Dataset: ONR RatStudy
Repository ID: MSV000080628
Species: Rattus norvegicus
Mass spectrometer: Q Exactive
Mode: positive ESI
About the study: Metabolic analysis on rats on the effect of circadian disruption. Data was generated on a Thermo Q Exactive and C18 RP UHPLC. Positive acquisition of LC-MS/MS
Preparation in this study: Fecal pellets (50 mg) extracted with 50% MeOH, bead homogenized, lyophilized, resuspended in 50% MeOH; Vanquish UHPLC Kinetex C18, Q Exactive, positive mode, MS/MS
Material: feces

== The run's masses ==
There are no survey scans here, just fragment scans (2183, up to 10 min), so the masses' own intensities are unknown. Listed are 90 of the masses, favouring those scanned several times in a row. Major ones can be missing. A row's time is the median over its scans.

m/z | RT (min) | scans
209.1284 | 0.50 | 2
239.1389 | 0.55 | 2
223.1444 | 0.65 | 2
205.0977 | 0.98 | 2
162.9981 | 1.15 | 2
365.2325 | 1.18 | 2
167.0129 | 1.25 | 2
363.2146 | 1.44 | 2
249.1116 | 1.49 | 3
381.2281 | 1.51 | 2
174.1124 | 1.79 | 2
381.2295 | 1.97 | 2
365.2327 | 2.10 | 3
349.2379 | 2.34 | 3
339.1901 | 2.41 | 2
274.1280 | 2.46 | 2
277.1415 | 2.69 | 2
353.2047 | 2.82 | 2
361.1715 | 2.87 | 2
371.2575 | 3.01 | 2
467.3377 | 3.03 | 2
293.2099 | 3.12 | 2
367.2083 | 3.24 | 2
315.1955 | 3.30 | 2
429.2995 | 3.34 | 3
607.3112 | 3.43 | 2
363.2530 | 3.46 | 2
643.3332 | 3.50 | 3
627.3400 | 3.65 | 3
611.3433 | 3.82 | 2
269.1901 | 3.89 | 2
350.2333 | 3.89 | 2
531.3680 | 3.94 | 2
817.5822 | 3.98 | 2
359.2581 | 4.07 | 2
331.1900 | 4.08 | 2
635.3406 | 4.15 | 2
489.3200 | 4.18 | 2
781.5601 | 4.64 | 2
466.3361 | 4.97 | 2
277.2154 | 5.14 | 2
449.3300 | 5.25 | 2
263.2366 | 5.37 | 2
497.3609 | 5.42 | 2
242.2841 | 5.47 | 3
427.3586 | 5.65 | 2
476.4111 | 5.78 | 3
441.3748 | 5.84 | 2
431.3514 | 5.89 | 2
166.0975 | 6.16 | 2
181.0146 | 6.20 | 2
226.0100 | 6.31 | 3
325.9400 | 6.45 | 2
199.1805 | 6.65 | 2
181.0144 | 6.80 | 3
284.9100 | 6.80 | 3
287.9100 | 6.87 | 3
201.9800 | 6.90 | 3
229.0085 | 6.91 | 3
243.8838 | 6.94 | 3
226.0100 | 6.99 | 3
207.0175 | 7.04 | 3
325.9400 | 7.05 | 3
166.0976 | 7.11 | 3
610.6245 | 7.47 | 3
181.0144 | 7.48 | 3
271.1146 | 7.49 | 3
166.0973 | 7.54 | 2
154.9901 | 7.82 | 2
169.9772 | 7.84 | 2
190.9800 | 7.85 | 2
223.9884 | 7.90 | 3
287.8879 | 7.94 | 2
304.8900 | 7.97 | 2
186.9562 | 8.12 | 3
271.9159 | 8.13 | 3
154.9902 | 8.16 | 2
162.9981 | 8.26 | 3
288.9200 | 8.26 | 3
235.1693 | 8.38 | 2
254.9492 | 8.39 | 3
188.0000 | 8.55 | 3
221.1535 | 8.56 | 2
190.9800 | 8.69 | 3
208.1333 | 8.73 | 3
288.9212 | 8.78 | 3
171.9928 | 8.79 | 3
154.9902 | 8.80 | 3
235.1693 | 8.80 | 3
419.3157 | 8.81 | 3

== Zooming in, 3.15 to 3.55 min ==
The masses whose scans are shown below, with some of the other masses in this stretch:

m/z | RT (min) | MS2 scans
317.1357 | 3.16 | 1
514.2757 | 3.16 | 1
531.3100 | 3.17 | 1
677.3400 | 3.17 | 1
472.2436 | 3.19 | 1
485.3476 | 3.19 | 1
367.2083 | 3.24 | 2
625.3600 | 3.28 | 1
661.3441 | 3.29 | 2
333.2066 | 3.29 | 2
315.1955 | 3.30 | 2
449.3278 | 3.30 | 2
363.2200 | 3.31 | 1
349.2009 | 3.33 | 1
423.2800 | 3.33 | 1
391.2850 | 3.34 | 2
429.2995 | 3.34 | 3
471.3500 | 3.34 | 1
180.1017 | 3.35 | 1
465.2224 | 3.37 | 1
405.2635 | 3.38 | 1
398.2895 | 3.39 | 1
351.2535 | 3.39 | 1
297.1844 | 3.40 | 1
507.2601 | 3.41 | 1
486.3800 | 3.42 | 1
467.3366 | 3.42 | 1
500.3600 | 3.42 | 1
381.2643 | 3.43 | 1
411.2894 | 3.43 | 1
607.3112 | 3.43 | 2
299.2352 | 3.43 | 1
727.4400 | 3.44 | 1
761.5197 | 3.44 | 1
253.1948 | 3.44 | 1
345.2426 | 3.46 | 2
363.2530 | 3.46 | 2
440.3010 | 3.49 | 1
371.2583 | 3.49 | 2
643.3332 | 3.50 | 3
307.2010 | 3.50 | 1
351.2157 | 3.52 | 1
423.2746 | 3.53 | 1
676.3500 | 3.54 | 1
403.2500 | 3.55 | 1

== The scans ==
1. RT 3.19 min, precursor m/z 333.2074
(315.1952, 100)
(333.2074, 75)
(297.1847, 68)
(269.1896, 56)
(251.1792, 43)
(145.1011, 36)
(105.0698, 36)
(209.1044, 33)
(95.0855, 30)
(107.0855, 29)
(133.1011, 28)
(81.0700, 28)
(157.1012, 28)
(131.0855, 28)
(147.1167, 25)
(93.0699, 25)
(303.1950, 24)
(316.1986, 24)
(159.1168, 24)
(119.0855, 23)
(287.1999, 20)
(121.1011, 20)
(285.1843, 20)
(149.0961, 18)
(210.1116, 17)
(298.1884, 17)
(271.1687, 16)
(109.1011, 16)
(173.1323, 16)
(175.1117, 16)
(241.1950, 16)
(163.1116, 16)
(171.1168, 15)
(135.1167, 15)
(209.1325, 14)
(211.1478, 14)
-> Ion formula C20H29O4+; adduct and structure open. Estimated probability 1.00.
Fragment ions: 81.0700 = C6H9+; 93.0699 = C7H9+; 95.0855 = C7H11+; 105.0698 = C8H9+; 107.0855 = C8H11+; 109.1011 = C8H13+; 119.0855 = C9H11+; 131.0855 = C10H11+; 135.1167 = C10H15+; 145.1011 = C11H13+; 147.1167 = C11H15+; 149.0961 = C10H13O+; 157.1012 = C12H13+; 159.1168 = C12H15+; 163.1116 = C11H15O+; 171.1168 = C13H15+; 173.1323 = C13H17+; 175.1117 = C12H15O+; 211.1478 = C16H19+; 241.1950 = C18H25+ (loss of C2H4O4); 251.1792 = C19H23+; 269.1896 = C19H25O+ (loss of CH2O2 + H2O); 271.1687 = C18H23O2+ (loss of C2H6O2); 285.1843 = C19H25O2+ (loss of CH4O2); 287.1999 = C19H27O2+ (loss of CH2O2); 297.1847 = C20H25O2+ (loss of 2 H2O); 303.1950 = C19H27O3+ (loss of CH2O); 315.1952 = C20H27O3+ (loss of H2O); 333.2074 = C20H29O4+ (precursor)

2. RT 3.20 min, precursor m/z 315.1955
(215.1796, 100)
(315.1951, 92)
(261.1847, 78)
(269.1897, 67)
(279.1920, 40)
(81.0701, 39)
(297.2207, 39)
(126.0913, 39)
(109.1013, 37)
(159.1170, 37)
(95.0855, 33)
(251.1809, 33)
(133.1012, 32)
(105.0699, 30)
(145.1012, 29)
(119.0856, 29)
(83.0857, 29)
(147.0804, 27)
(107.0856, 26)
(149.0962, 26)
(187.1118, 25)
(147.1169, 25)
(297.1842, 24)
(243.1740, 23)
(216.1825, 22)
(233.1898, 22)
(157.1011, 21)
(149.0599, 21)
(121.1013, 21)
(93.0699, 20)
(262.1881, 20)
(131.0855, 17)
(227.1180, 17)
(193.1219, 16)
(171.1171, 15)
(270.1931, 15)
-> Ion formula C20H27O3+; adduct and structure open. Estimated probability 0.99.
Fragment ions: 81.0701 = C6H9+; 83.0857 = C6H11+; 93.0699 = C7H9+; 95.0855 = C7H11+; 105.0699 = C8H9+; 107.0856 = C8H11+; 109.1013 = C8H13+; 119.0856 = C9H11+; 131.0855 = C10H11+; 145.1012 = C11H13+; 147.0804 = C10H11O+; 147.1169 = C11H15+; 149.0599 = C9H9O2+; 149.0962 = C10H13O+; 157.1011 = C12H13+; 159.1170 = C12H15+; 171.1171 = C13H15+; 187.1118 = C13H15O+; 193.1219 = C12H17O2+; 215.1796 = C16H23+; 233.1898 = C16H25O+ (loss of C4H2O2); 243.1740 = C17H23O+ (loss of C3H4O2); 251.1809 = C19H23+ (loss of CH2O2 + H2O); 261.1847 = C17H25O2+ (loss of C3H2O); 269.1897 = C19H25O+ (loss of CH2O2); 297.1842 = C20H25O2+ (loss of H2O); 315.1951 = C20H27O3+ (precursor)

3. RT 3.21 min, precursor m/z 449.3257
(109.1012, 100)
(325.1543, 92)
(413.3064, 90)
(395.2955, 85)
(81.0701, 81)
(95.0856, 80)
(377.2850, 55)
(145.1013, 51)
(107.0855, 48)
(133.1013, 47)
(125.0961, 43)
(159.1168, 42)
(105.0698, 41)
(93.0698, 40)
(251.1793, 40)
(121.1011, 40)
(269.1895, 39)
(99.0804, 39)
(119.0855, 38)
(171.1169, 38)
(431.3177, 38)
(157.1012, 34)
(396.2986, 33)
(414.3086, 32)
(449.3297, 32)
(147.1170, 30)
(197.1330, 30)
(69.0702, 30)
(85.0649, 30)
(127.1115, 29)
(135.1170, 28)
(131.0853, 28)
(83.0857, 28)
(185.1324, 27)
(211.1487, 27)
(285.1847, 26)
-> Mass differences fit 2 H2O to 413.3064, 3 H2O to 395.2955. Fragments with one fitting formula: 171.1169 C13H15+, 159.1168 C12H15+, 157.1012 C12H13+, 147.1170 C11H15+, 145.1013 C11H13+, 135.1170 C10H15+, 131.0853 C10H11+, 119.0855 C9H11+, 109.1012 C8H13+, 107.0855 C8H11+, 105.0698 C8H9+, 95.0856 C7H11+, 93.0698 C7H9+, 83.0857 C6H11+, 81.0701 C6H9+, 69.0702 C5H9+.

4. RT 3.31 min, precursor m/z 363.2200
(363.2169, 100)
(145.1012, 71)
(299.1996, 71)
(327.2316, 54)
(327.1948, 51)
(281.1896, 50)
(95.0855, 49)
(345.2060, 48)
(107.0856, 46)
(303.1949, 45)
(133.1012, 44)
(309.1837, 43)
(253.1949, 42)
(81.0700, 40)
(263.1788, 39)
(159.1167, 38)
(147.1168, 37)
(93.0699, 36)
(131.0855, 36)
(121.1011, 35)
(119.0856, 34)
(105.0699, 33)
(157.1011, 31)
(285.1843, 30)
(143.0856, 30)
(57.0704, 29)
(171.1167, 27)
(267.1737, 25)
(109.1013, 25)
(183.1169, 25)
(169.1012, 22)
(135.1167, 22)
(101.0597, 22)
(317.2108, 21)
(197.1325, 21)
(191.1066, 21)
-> Ion formula probably C21H31O5+. Estimated probability 0.80.
Fragment ions: 57.0704 = C4H9+; 81.0700 = C6H9+; 93.0699 = C7H9+; 95.0855 = C7H11+; 101.0597 = C5H9O2+; 105.0699 = C8H9+; 107.0856 = C8H11+; 109.1013 = C8H13+; 119.0856 = C9H11+; 131.0855 = C10H11+; 135.1167 = C10H15+; 143.0856 = C11H11+; 145.1012 = C11H13+; 147.1168 = C11H15+; 157.1011 = C12H13+; 159.1167 = C12H15+; 169.1012 = C13H13+; 171.1167 = C13H15+; 183.1169 = C14H15+; 191.1066 = C12H15O2+; 197.1325 = C15H17+; 253.1949 = C19H25+; 263.1788 = C20H23+; 267.1737 = C19H23O+; 281.1896 = C20H25O+; 285.1843 = C19H25O2+ (loss of C2H6O3); 299.1996 = C20H27O2+ (loss of CH2O2 + H2O); 303.1949 = C19H27O3+ (loss of C2H4O2); 309.1837 = C21H25O2+ (loss of 3 H2O); 317.2108 = C20H29O3+ (loss of CH2O2); 327.1948 = C21H27O3+ (loss of 2 H2O); 345.2060 = C21H29O4+ (loss of H2O); 363.2169 = C21H31O5+ (precursor)

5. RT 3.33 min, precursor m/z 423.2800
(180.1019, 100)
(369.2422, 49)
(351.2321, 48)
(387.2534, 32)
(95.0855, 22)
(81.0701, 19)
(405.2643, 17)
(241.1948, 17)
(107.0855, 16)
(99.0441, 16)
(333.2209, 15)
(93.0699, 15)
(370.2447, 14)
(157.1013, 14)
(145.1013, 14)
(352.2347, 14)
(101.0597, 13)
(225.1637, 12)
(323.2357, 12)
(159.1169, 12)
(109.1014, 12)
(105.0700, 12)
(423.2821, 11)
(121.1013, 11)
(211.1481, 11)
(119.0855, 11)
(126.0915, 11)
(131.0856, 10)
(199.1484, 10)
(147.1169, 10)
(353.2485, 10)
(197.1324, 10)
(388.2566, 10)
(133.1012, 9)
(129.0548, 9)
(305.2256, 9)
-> Fragments with one fitting formula: 159.1169 C12H15+, 157.1013 C12H13+, 147.1169 C11H15+, 145.1013 C11H13+, 131.0856 C10H11+, 119.0855 C9H11+, 109.1014 C8H13+, 107.0855 C8H11+, 105.0700 C8H9+, 95.0855 C7H11+, 93.0699 C7H9+, 81.0701 C6H9+.

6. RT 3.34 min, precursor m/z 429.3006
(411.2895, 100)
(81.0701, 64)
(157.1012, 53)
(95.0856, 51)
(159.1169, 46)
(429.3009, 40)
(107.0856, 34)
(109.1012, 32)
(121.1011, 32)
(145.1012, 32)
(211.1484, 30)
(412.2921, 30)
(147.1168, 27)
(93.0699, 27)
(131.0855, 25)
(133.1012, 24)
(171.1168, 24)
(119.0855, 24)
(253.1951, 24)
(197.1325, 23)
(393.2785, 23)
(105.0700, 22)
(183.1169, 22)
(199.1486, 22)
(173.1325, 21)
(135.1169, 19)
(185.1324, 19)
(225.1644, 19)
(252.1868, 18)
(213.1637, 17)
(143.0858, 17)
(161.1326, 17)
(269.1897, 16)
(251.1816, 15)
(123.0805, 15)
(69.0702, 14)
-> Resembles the [M+H-H2O]+ spectrum of Gitoxigenin (CC12CCC(O)CC1CCC1C2CCC2(C)C(C3=CC(=O)OC3)C(O)CC12O, m/z 373.2373); the precursor differs by +C4H8. 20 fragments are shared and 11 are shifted. Ion formula C27H41O4+. Treat the relationship as a lead only.
Fragment ions: 81.0701 = C6H9+; 93.0699 = C7H9+; 95.0856 = C7H11+; 105.0700 = C8H9+; 107.0856 = C8H11+; 109.1012 = C8H13+; 119.0855 = C9H11+; 123.0805 = C8H11O+; 131.0855 = C10H11+; 135.1169 = C10H15+; 143.0858 = C11H11+; 145.1012 = C11H13+; 147.1168 = C11H15+; 157.1012 = C12H13+; 159.1169 = C12H15+; 161.1326 = C12H17+; 171.1168 = C13H15+; 173.1325 = C13H17+; 183.1169 = C14H15+; 185.1324 = C14H17+; 197.1325 = C15H17+; 199.1486 = C15H19+; 211.1484 = C16H19+; 213.1637 = C16H21+; 225.1644 = C17H21+; 253.1951 = C19H25+; 393.2785 = C27H37O2+ (loss of 2 H2O); 411.2895 = C27H39O3+ (loss of H2O); 429.3009 = C27H41O4+ (precursor)

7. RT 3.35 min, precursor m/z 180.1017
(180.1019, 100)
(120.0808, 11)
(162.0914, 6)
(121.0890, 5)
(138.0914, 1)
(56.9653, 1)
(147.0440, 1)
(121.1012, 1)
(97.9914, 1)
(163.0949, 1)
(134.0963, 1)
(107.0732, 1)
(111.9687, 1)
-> Ion formula C10H14NO2+; adduct and structure open. Estimated probability 1.00. Likely class: Pyridines and derivatives. Possibly formed in the source.
Fragment ions: 120.0808 = C8H10N+ (loss of C2H4O2); 134.0963 = C9H12N+ (loss of CH2O2); 138.0914 = C8H12NO+ (loss of C2H2O); 162.0914 = C10H12NO+ (loss of H2O); 180.1019 = C10H14NO2+ (precursor)

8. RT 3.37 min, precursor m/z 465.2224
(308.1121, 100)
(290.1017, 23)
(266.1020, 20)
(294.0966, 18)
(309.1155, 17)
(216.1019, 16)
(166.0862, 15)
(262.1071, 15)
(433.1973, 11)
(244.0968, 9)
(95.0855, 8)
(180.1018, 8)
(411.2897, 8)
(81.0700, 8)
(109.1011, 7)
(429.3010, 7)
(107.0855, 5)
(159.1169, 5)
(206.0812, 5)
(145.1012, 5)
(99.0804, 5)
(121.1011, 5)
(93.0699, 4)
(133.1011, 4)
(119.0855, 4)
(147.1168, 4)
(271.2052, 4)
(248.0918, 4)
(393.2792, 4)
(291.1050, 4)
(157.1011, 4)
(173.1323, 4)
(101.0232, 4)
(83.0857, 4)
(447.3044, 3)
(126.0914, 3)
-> Mass differences fit CH4O to 433.1973. Fragments with one fitting formula: 159.1169 C12H15+, 109.1011 C8H13+, 107.0855 C8H11+, 95.0855 C7H11+, 81.0700 C6H9+. Formula candidates: C23H33N2O8+, score 0.10.

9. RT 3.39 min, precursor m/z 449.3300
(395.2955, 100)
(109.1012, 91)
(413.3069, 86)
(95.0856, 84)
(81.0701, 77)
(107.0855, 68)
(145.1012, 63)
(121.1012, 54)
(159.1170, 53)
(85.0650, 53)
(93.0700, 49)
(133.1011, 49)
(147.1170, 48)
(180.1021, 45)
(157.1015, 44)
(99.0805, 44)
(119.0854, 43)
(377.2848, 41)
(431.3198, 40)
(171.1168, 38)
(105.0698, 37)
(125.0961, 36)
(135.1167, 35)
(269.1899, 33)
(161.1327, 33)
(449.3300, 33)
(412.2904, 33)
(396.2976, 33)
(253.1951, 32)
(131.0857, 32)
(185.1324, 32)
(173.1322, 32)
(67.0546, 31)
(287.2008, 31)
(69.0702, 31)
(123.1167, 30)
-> Ion formula C27H45O5+; adduct and structure open. Estimated probability 1.00. Likely class: Steroids and steroid derivatives.
Fragment ions: 67.0546 = C5H7+; 69.0702 = C5H9+; 81.0701 = C6H9+; 85.0650 = C5H9O+; 93.0700 = C7H9+; 95.0856 = C7H11+; 99.0805 = C6H11O+; 105.0698 = C8H9+; 107.0855 = C8H11+; 109.1012 = C8H13+; 119.0854 = C9H11+; 123.1167 = C9H15+; 125.0961 = C8H13O+; 131.0857 = C10H11+; 135.1167 = C10H15+; 145.1012 = C11H13+; 147.1170 = C11H15+; 157.1015 = C12H13+; 159.1170 = C12H15+; 161.1327 = C12H17+; 171.1168 = C13H15+; 173.1322 = C13H17+; 185.1324 = C14H17+; 287.2008 = C19H27O2+; 377.2848 = C27H37O+; 395.2955 = C27H39O2+ (loss of 3 H2O); 413.3069 = C27H41O3+ (loss of 2 H2O); 449.3300 = C27H45O5+ (precursor)

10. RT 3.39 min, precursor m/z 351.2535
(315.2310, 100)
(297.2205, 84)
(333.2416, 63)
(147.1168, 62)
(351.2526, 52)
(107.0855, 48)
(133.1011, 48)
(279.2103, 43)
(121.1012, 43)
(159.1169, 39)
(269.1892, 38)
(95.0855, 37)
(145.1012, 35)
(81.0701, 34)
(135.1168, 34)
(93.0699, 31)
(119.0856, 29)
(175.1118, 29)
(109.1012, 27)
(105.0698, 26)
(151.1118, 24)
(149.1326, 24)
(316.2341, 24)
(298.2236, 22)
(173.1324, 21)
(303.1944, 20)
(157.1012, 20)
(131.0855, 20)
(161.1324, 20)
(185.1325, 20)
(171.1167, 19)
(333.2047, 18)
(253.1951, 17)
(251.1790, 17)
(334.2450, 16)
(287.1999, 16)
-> Level 3: related to the [M+H-H2O]+ ion of aphidicolin, CC1(CO)C(O)CCC2(C)C1CCC1CC3CC12CCC3(O)CO, with +CH2O (+30.0106 Da). (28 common, 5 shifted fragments) Ion formula C21H35O4+. The scaffold is a hypothesis.
Fragment ions: 81.0701 = C6H9+; 93.0699 = C7H9+; 95.0855 = C7H11+; 105.0698 = C8H9+; 107.0855 = C8H11+; 109.1012 = C8H13+; 119.0856 = C9H11+; 131.0855 = C10H11+; 135.1168 = C10H15+; 145.1012 = C11H13+; 147.1168 = C11H15+; 149.1326 = C11H17+; 151.1118 = C10H15O+; 157.1012 = C12H13+; 159.1169 = C12H15+; 161.1324 = C12H17+; 171.1167 = C13H15+; 173.1324 = C13H17+; 175.1118 = C12H15O+; 185.1325 = C14H17+; 269.1892 = C19H25O+; 297.2205 = C21H29O+ (loss of 3 H2O); 315.2310 = C21H31O2+ (loss of 2 H2O); 333.2416 = C21H33O3+ (loss of H2O); 351.2526 = C21H35O4+ (precursor)

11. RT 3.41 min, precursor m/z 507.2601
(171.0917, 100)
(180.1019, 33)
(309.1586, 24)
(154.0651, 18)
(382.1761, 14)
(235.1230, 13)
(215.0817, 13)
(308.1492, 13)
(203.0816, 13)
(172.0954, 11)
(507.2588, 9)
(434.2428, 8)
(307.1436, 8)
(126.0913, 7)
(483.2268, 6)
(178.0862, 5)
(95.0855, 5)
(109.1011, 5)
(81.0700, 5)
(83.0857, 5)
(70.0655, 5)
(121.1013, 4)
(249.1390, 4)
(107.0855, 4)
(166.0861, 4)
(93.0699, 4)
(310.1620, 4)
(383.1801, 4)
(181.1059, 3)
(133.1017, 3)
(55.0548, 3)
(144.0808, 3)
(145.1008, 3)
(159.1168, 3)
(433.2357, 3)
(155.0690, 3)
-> Ion formula probably C28H35N4O5+. Estimated probability 0.54.
Fragment ions: 70.0655 = C4H8N+; 81.0700 = C6H9+; 83.0857 = C6H11+; 93.0699 = C7H9+; 95.0855 = C7H11+; 107.0855 = C8H11+; 109.1011 = C8H13+; 126.0913 = C7H12NO+; 154.0651 = C11H8N+; 166.0861 = C9H12NO2+; 171.0917 = C11H11N2+; 178.0862 = C10H12NO2+; 180.1019 = C10H14NO2+; 203.0816 = C11H11N2O2+; 215.0817 = C12H11N2O2+; 235.1230 = C16H15N2+; 249.1390 = C17H17N2+; 307.1436 = C19H19N2O2+; 308.1492 = C16H22NO5+; 309.1586 = C19H21N2O2+; 382.1761 = C21H24N3O4+; 434.2428 = C26H32N3O3+ (loss of C2H3NO2); 507.2588 = C28H35N4O5+ (precursor)

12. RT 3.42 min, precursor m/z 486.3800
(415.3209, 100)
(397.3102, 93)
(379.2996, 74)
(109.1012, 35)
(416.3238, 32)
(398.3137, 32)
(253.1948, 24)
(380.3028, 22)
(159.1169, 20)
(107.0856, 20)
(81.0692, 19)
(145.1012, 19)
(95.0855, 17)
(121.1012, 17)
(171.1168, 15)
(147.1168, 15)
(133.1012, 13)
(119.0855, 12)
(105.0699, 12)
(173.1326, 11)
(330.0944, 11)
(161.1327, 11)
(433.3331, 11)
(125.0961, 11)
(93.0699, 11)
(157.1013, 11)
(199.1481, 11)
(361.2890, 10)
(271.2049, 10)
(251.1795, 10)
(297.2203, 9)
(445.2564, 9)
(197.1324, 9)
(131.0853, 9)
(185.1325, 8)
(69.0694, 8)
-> Likely formula C27H48O6 ([M+NH4]+, ion C27H52NO6+). Estimated probability 0.98. Likely class: Steroids and steroid derivatives.
Fragment ions: 69.0694 = C5H9+; 81.0692 = C6H9+; 93.0699 = C7H9+; 95.0855 = C7H11+; 105.0699 = C8H9+; 107.0856 = C8H11+; 109.1012 = C8H13+; 119.0855 = C9H11+; 125.0961 = C8H13O+; 131.0853 = C10H11+; 145.1012 = C11H13+; 147.1168 = C11H15+; 157.1013 = C12H13+; 159.1169 = C12H15+; 161.1327 = C12H17+; 171.1168 = C13H15+; 173.1326 = C13H17+; 185.1325 = C14H17+; 197.1324 = C15H17+; 199.1481 = C15H19+; 251.1795 = C19H23+; 253.1948 = C19H25+; 397.3102 = C27H41O2+; 415.3209 = C27H43O3+; 433.3331 = C27H45O4+ (loss of 2 H2O + NH3)

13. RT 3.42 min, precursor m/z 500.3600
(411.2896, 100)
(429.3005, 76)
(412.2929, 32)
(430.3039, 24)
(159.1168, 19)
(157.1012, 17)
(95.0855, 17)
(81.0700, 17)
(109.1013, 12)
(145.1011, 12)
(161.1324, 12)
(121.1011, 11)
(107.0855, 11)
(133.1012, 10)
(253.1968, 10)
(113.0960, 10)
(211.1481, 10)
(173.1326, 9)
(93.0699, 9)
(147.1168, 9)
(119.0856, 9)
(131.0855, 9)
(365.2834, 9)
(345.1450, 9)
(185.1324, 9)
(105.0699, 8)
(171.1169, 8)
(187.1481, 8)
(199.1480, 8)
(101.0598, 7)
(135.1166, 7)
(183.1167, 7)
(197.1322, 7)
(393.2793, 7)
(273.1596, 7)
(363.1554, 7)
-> Likely formula C27H46O7 ([M+NH4]+, ion C27H50NO7+). Estimated probability 0.93. Likely class: Steroids and steroid derivatives.
Fragment ions: 81.0700 = C6H9+; 93.0699 = C7H9+; 95.0855 = C7H11+; 101.0598 = C5H9O2+; 105.0699 = C8H9+; 107.0855 = C8H11+; 109.1013 = C8H13+; 113.0960 = C7H13O+; 119.0856 = C9H11+; 131.0855 = C10H11+; 135.1166 = C10H15+; 145.1011 = C11H13+; 147.1168 = C11H15+; 157.1012 = C12H13+; 159.1168 = C12H15+; 161.1324 = C12H17+; 171.1169 = C13H15+; 173.1326 = C13H17+; 183.1167 = C14H15+; 185.1324 = C14H17+; 187.1481 = C14H19+; 197.1322 = C15H17+; 199.1480 = C15H19+; 211.1481 = C16H19+; 253.1968 = C19H25+; 365.2834 = C26H37O+; 411.2896 = C27H39O3+; 429.3005 = C27H41O4+

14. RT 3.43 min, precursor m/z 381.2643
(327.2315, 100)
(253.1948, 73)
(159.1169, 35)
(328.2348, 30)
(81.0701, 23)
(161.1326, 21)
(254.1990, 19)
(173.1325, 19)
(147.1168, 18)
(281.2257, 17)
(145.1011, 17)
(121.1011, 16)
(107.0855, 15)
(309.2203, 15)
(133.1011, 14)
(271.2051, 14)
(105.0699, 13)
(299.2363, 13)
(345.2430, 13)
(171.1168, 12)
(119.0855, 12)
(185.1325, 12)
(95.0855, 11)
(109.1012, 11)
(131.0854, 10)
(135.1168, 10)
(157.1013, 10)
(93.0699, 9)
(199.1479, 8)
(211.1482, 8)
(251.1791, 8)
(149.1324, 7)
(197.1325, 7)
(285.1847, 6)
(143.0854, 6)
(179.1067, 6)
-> Level 3: related to the [M+H]+ ion of Muricholic acid, CC(CCC(=O)O)C1CCC2C3C(O)C(O)C4CC(O)CCC4(C)C3CCC12C, with -C2H4 (-28.0313 Da). (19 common, 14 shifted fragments) Likely C22H36O5, observed as [M+H]+. Treat the relationship as a lead only.
Fragment ions: 81.0701 = C6H9+; 93.0699 = C7H9+; 95.0855 = C7H11+; 105.0699 = C8H9+; 107.0855 = C8H11+; 109.1012 = C8H13+; 119.0855 = C9H11+; 131.0854 = C10H11+; 135.1168 = C10H15+; 145.1011 = C11H13+; 147.1168 = C11H15+; 149.1324 = C11H17+; 157.1013 = C12H13+; 159.1169 = C12H15+; 161.1326 = C12H17+; 171.1168 = C13H15+; 173.1325 = C13H17+; 179.1067 = C11H15O2+; 185.1325 = C14H17+; 199.1479 = C15H19+; 281.2257 = C21H29+; 327.2315 = C22H31O2+ (loss of 3 H2O); 345.2430 = C22H33O3+ (loss of 2 H2O)

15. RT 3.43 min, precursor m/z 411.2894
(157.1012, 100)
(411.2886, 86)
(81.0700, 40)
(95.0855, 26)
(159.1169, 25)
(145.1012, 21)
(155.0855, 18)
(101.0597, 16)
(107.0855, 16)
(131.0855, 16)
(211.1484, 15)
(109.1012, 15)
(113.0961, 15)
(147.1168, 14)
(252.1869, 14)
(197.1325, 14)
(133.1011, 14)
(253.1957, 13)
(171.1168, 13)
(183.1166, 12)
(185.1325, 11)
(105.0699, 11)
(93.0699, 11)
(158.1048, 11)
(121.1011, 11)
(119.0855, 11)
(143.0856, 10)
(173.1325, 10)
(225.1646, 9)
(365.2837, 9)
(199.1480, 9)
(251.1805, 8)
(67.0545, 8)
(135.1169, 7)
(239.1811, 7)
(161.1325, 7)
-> Ion formula C27H39O3+; adduct and structure open. Estimated probability 1.00. Likely class: Steroids and steroid derivatives.
Fragment ions: 67.0545 = C5H7+; 81.0700 = C6H9+; 93.0699 = C7H9+; 95.0855 = C7H11+; 101.0597 = C5H9O2+; 105.0699 = C8H9+; 107.0855 = C8H11+; 109.1012 = C8H13+; 113.0961 = C7H13O+; 119.0855 = C9H11+; 131.0855 = C10H11+; 135.1169 = C10H15+; 143.0856 = C11H11+; 145.1012 = C11H13+; 147.1168 = C11H15+; 155.0855 = C12H11+; 157.1012 = C12H13+; 159.1169 = C12H15+; 161.1325 = C12H17+; 171.1168 = C13H15+; 173.1325 = C13H17+; 183.1166 = C14H15+; 185.1325 = C14H17+; 197.1325 = C15H17+; 199.1480 = C15H19+; 211.1484 = C16H19+; 225.1646 = C17H21+; 239.1811 = C18H23+; 251.1805 = C19H23+; 252.1869 = C19H24+•; 253.1957 = C19H25+; 365.2837 = C26H37O+ (loss of CH2O2); 411.2886 = C27H39O3+ (precursor)

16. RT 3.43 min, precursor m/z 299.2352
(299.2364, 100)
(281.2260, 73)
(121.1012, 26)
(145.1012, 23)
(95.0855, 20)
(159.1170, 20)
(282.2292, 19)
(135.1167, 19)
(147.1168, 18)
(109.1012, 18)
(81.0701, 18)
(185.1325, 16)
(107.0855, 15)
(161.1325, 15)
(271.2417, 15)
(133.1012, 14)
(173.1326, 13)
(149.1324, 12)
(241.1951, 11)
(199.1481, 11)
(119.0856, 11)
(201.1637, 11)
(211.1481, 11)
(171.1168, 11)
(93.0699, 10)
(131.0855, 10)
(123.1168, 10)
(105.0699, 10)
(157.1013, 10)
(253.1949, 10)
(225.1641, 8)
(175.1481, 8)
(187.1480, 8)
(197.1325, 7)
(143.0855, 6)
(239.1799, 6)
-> Ion formula C21H31O+; adduct and structure open. Estimated probability 1.00.
Fragment ions: 81.0701 = C6H9+; 93.0699 = C7H9+; 95.0855 = C7H11+; 105.0699 = C8H9+; 107.0855 = C8H11+; 109.1012 = C8H13+; 119.0856 = C9H11+; 123.1168 = C9H15+; 131.0855 = C10H11+; 135.1167 = C10H15+; 143.0855 = C11H11+; 145.1012 = C11H13+; 147.1168 = C11H15+; 149.1324 = C11H17+; 157.1013 = C12H13+; 159.1170 = C12H15+; 161.1325 = C12H17+; 171.1168 = C13H15+; 173.1326 = C13H17+; 175.1481 = C13H19+; 185.1325 = C14H17+; 187.1480 = C14H19+; 197.1325 = C15H17+; 199.1481 = C15H19+; 201.1637 = C15H21+ (loss of C6H10O); 211.1481 = C16H19+ (loss of C5H12O); 225.1641 = C17H21+ (loss of C4H10O); 239.1799 = C18H23+ (loss of C3H8O); 241.1951 = C18H25+ (loss of C3H6O); 253.1949 = C19H25+ (loss of C2H6O); 271.2417 = C20H31+ (loss of CO); 281.2260 = C21H29+ (loss of H2O); 299.2364 = C21H31O+ (precursor)

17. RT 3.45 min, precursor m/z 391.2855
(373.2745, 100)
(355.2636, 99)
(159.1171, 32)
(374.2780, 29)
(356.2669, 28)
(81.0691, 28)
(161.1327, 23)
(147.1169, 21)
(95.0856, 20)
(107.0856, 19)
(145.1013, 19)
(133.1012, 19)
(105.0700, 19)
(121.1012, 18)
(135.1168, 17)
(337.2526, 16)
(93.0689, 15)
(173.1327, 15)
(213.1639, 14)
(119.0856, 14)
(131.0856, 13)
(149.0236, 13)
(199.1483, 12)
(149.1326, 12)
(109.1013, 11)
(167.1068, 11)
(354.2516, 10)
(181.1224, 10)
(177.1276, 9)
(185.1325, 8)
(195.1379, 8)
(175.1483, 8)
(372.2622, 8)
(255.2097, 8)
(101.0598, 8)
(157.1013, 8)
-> Ion formula C24H39O4+; adduct and structure open. Estimated probability 1.00.
Fragment ions: 81.0691 = C6H9+; 93.0689 = C7H9+; 95.0856 = C7H11+; 101.0598 = C5H9O2+; 105.0700 = C8H9+; 107.0856 = C8H11+; 109.1013 = C8H13+; 119.0856 = C9H11+; 131.0856 = C10H11+; 135.1168 = C10H15+; 145.1013 = C11H13+; 147.1169 = C11H15+; 149.0236 = C8H5O3+; 149.1326 = C11H17+; 157.1013 = C12H13+; 159.1171 = C12H15+; 161.1327 = C12H17+; 167.1068 = C10H15O2+; 173.1327 = C13H17+; 175.1483 = C13H19+; 177.1276 = C12H17O+; 181.1224 = C11H17O2+; 185.1325 = C14H17+; 195.1379 = C12H19O2+; 199.1483 = C15H19+; 213.1639 = C16H21+; 255.2097 = C19H27+; 337.2526 = C24H33O+ (loss of 3 H2O); 355.2636 = C24H35O2+ (loss of 2 H2O); 373.2745 = C24H37O3+ (loss of H2O)

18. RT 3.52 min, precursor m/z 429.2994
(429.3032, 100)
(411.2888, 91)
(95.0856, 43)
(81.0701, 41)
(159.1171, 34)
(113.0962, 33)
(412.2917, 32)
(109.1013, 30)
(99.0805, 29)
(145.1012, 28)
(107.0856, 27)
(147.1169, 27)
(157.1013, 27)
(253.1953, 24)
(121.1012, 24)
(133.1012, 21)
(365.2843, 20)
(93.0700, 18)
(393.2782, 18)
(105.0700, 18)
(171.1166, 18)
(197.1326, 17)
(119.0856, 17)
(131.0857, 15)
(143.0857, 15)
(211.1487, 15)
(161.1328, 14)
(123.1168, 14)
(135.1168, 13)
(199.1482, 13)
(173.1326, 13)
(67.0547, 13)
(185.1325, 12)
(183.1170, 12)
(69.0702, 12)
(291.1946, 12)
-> Level 3: related to the [M+H-H2O]+ ion of Gitoxigenin, CC12CCC(O)CC1CCC1C2CCC2(C)C(C3=CC(=O)OC3)C(O)CC12O, with +C4H8 (+56.0626 Da). 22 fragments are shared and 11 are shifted. Ion formula C27H41O4+. The link is tentative.
Fragment ions: 67.0547 = C5H7+; 81.0701 = C6H9+; 93.0700 = C7H9+; 95.0856 = C7H11+; 105.0700 = C8H9+; 107.0856 = C8H11+; 109.1013 = C8H13+; 119.0856 = C9H11+; 123.1168 = C9H15+; 131.0857 = C10H11+; 135.1168 = C10H15+; 143.0857 = C11H11+; 145.1012 = C11H13+; 147.1169 = C11H15+; 157.1013 = C12H13+; 159.1171 = C12H15+; 161.1328 = C12H17+; 171.1166 = C13H15+; 173.1326 = C13H17+; 183.1170 = C14H15+; 185.1325 = C14H17+; 197.1326 = C15H17+; 199.1482 = C15H19+; 211.1487 = C16H19+; 253.1953 = C19H25+; 365.2843 = C26H37O+ (loss of CH2O2 + H2O); 393.2782 = C27H37O2+ (loss of 2 H2O); 411.2888 = C27H39O3+ (loss of H2O); 429.3032 = C27H41O4+ (precursor)

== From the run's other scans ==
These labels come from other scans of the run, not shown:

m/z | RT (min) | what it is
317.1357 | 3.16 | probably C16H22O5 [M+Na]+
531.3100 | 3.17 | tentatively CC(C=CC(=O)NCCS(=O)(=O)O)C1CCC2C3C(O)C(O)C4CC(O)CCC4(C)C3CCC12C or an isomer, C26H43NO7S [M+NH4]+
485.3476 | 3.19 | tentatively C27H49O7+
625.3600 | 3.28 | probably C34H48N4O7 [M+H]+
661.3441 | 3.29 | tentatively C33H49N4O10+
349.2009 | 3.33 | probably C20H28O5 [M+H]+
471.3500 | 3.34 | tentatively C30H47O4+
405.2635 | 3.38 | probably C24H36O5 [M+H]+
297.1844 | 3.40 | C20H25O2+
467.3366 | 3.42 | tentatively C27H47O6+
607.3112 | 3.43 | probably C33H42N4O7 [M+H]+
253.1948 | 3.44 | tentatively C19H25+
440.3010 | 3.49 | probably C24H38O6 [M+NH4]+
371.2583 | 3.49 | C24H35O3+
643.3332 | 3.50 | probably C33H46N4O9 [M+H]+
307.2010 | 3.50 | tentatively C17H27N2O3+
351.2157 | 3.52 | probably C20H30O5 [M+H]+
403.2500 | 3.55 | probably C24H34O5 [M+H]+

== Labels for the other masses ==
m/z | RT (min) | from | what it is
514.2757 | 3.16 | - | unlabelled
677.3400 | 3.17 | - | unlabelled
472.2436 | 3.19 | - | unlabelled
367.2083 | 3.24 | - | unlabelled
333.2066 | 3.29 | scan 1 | C20H29O4+
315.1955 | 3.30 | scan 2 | C20H27O3+
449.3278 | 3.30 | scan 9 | C27H45O5+
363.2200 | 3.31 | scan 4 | tentatively C21H31O5+
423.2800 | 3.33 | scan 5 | unlabelled
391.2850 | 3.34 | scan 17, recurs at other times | C24H39O4+ (perhaps background, or a peak's tail)
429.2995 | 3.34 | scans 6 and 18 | C27H41O4+
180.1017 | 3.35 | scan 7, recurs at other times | C10H14NO2+ (perhaps background, or a peak's tail)
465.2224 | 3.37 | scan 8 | unlabelled
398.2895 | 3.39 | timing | probably [M+NH4]+ of the molecule that gives 381.2643 (C22H36O5)
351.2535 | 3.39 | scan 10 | C21H35O4+
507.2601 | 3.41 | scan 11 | tentatively C28H35N4O5+
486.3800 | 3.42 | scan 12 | probably C27H48O6 [M+NH4]+
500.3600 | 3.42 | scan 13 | probably C27H46O7 [M+NH4]+
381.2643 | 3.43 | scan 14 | probably C22H36O5 [M+H]+
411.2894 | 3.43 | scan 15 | C27H39O3+
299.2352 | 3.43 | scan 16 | C21H31O+
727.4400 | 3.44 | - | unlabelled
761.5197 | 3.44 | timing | probably [2M+H]+ of the molecule that gives 381.2643 (C22H36O5)
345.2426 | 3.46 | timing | probably [M+H-2H2O]+ of the molecule that gives 381.2643 (C22H36O5)
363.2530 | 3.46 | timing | probably [M+H-H2O]+ of the molecule that gives 381.2643 (C22H36O5)
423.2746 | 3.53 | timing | probably [M+H]+ of the molecule that gives 440.3010 (C24H38O6)
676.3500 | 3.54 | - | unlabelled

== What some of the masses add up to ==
- At 3.43 min, 5 masses probably come from one molecule, C22H36O5: 381.2643 [M+H]+, 398.2895 [M+NH4]+, 363.2530 [M+H-H2O]+, 345.2426 [M+H-2H2O]+ and 761.5197 [2M+H]+.
- At 3.49 min, 2 masses probably come from one molecule, C24H38O6: 440.3010 [M+NH4]+ and 423.2746 [M+H]+.